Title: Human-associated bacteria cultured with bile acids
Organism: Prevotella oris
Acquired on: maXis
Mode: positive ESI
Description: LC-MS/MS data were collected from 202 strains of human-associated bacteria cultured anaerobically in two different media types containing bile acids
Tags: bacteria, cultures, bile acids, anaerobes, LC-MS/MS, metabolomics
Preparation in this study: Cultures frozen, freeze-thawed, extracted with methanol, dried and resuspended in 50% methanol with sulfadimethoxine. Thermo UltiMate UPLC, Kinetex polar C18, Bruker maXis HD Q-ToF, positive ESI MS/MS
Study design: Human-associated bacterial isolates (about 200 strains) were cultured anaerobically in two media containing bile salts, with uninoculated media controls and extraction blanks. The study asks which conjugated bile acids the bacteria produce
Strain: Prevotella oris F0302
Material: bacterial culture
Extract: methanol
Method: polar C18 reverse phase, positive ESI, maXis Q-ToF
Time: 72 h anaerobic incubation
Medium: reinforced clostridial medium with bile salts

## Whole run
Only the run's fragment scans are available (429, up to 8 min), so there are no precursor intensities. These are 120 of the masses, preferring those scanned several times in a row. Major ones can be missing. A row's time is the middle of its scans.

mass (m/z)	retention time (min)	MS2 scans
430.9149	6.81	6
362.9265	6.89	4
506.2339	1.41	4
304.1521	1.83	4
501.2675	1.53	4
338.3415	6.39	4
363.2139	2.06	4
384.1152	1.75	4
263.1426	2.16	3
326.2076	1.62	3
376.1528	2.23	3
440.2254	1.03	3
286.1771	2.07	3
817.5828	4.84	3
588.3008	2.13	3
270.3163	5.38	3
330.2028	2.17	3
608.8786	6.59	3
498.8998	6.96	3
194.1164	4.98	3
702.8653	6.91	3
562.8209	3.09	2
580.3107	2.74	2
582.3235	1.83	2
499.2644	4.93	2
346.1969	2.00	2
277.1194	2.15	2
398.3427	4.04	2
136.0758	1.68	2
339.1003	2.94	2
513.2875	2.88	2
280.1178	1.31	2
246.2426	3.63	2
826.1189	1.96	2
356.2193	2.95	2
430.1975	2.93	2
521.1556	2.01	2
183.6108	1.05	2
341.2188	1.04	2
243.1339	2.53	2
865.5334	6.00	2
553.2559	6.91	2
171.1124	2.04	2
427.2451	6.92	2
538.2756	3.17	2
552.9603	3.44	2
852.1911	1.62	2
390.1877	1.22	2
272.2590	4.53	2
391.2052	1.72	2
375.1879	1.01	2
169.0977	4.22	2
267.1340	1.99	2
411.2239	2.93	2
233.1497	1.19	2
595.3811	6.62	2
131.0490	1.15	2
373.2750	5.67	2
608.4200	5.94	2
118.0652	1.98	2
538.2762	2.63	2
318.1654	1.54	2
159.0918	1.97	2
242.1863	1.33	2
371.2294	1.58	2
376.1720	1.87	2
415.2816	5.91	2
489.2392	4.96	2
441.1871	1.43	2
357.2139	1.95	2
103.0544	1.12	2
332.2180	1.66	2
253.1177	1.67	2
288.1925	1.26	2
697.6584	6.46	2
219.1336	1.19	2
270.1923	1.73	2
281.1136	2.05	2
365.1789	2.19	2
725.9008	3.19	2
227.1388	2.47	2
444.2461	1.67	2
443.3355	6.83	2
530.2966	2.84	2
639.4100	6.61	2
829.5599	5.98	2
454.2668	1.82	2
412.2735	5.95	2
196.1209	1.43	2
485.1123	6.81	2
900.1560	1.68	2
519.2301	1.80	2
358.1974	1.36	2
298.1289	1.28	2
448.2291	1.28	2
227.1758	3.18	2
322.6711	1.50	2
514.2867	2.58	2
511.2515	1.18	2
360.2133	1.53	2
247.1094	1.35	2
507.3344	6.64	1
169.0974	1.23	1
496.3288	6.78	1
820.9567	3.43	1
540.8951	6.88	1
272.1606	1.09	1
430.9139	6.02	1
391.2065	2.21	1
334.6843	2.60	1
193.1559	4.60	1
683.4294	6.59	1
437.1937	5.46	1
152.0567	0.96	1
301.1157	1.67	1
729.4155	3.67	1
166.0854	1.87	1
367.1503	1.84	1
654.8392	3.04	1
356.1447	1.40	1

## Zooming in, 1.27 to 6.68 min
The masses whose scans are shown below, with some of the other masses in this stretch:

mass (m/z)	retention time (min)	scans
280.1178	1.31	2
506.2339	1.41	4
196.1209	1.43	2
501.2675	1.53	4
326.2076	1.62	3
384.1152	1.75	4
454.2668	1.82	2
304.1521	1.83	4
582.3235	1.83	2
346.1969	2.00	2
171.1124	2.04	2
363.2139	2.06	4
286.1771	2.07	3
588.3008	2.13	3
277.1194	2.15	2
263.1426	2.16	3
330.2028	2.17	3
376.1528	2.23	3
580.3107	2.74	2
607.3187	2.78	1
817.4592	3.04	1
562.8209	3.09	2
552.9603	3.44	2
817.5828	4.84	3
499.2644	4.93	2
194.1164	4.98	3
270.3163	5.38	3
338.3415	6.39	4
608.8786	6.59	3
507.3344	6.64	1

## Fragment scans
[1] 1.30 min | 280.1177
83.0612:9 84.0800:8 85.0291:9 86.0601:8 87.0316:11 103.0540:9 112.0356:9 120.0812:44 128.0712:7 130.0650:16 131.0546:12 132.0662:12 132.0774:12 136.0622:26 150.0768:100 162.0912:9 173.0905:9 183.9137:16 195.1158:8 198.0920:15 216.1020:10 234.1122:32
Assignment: Tentative composition C14H18NO5+.
Peak assignments:
- 84.0800 C5H10N+
- 85.0291 C4H5O2+
- 86.0601 C4H8NO+
- 103.0540 C8H7+
- 120.0812 C8H10N+
- 128.0712 C6H10NO2+
- 130.0650 C9H8N+
- 132.0662 C5H10NO3+
- 150.0768 C5H12NO4+
- 162.0912 C10H12NO+
- 198.0920 C13H12NO+
- 216.1020 C13H14NO2+
- 234.1122 C13H16NO3+

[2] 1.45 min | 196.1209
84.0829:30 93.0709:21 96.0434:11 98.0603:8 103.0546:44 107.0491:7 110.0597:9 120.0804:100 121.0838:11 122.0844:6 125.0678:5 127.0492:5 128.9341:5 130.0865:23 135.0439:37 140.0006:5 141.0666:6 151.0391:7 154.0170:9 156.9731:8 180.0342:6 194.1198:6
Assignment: Low-mass fragments fit 130.0865 C6H12NO2+, 120.0804 C8H10N+. Often a marker: 120.0804 (phenylalanine immonium); isomers are possible. No formula scored well. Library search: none.

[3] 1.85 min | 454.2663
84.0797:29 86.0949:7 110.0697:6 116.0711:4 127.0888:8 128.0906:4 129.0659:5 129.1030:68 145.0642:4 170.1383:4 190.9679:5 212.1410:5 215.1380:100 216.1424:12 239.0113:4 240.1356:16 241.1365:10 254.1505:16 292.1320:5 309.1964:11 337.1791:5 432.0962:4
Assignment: C21H36N5O6+; most likely C21H35N5O6 as [M+H]+. No structure assigned. Class: Polypeptides.
Peak assignments:
- 116.0711 C5H10NO2+
- 129.0659 C5H9N2O2+
- 129.1030 C6H13N2O+
- 145.0642 C10H9O+
- 215.1380 C10H19N2O3+
- 254.1505 C12H20N3O3+
- 292.1320 C19H18NO2+
- 309.1964 C20H25N2O+
Ranked candidates for C21H35N5O6 [M+H]+:
- CC(C)C(NC(=O)C1CCCN1C(=O)C(CCCCN)NC(=O)C1CCC(=O)N1)C(=O)O (in silico) (0.22)
- none of these (0.78)

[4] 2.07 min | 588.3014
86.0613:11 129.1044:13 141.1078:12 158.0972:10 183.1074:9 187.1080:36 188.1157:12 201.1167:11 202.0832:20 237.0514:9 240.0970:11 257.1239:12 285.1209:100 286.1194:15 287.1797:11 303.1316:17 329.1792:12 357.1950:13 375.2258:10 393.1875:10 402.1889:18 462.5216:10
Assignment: C24H42N7O10+; most likely C24H41N7O10 as [M+H]+. No structure assigned. This scan alone may not settle the call.
Peak assignments:
- 158.0972 C11H12N+
- 187.1080 C8H15N2O3+
- 240.0970 C10H14N3O4+
- 286.1194 C15H16N3O3+

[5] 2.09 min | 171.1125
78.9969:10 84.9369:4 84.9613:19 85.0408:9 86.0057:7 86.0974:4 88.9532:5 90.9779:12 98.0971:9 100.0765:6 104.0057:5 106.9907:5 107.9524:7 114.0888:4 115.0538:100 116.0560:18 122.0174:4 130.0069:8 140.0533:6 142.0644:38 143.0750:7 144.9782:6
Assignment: Tentative composition C8H15N2O2+. Much of the strong signal is not assigned to this ion.

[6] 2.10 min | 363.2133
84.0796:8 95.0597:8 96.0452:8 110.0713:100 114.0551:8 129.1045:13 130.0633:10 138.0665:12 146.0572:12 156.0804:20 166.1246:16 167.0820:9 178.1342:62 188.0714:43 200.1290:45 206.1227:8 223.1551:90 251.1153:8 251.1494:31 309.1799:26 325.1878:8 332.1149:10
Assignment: Tentative composition C16H31N2O7+. This scan alone may not settle the call.
Peak assignments:
- 95.0597 C5H7N2+
- 96.0452 C5H6NO+
- 114.0551 C5H8NO2+
- 156.0804 C11H10N+
- 167.0820 C8H11N2O2+
- 178.1342 C12H18O+•
- 188.0714 C11H10NO2+
- 200.1290 C10H18NO3+
- 223.1551 C10H23O5+
- 251.1494 C11H23O6+
- 309.1799 C16H25N2O4+

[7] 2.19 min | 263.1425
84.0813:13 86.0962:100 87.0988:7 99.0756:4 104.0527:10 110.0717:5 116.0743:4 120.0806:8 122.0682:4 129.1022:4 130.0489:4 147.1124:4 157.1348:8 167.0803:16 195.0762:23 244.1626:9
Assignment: C11H23N2O3S+; most likely C11H22N2O3S as [M+H]+. No structure assigned. Class: Carboxylic acids and derivatives.
Peak assignments:
- 84.0813 C5H10N+
- 86.0962 C5H12N+
- 104.0527 C4H10NS+
- 120.0806 C8H10N+
- 129.1022 C6H13N2O+
- 130.0489 C5H8NO3+
- 147.1124 C6H15N2O2+

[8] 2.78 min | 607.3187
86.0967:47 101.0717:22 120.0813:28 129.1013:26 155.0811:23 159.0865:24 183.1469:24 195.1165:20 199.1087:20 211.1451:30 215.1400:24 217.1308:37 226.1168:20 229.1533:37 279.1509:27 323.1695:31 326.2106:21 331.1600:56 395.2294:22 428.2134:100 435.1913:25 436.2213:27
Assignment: Low-mass fragments fit 120.0813 C8H10N+, 101.0717 C4H9N2O+, 86.0967 C5H12N+. Often a marker: 120.0813 (phenylalanine immonium), 86.0967 (leucine or isoleucine immonium); isomers are possible. No formula scored well. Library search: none.

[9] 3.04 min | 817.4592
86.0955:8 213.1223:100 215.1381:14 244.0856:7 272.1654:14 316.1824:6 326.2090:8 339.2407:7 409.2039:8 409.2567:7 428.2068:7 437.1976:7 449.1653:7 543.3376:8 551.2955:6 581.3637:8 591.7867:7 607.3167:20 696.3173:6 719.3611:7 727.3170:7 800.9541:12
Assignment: Low-mass fragments fit 86.0955 C5H12N+. No formula scored well. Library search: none.

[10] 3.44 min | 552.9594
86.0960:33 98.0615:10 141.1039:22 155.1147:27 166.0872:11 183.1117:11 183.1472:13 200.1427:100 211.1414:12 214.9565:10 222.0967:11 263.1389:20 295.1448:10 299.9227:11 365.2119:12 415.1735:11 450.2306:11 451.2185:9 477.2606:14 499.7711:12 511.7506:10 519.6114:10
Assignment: Low-mass fragments fit 166.0872 C9H12NO2+, 86.0960 C5H12N+. Often a marker: 86.0960 (leucine or isoleucine immonium); isomers are possible. No formula scored well. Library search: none.

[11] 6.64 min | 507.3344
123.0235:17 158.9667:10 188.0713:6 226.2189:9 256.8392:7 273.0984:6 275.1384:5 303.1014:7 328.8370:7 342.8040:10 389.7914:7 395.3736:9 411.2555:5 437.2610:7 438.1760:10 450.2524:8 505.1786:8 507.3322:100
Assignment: Tentative composition C29H47O7+. This scan alone may not settle the call.

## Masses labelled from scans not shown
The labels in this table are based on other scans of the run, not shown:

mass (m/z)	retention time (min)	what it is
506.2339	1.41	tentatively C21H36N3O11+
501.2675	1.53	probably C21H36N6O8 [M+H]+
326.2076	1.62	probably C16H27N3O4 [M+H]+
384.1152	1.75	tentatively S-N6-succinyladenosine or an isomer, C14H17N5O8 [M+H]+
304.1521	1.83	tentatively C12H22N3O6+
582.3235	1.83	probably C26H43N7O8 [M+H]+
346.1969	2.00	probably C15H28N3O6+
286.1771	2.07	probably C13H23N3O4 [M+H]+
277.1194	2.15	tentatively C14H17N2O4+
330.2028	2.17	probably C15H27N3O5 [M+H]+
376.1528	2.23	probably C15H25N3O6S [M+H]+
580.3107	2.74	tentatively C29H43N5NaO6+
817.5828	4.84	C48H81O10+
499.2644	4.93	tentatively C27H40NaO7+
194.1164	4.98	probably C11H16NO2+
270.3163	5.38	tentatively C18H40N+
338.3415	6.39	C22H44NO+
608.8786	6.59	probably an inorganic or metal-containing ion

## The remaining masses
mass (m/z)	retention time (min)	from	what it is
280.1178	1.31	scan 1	tentatively C14H18NO5+
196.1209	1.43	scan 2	no label
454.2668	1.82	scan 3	probably C21H35N5O6 [M+H]+
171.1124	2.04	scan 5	tentatively C8H15N2O2+ (the spectrum may be mixed)
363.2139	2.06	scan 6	tentatively C16H31N2O7+
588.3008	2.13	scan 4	probably C24H41N7O10 [M+H]+
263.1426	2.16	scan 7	probably C11H22N2O3S [M+H]+
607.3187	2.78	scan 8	no label
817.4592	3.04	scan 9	no label
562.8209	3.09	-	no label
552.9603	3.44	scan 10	no label
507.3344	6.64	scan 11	tentatively C29H47O7+, in a PEG-type series, so probably a contaminant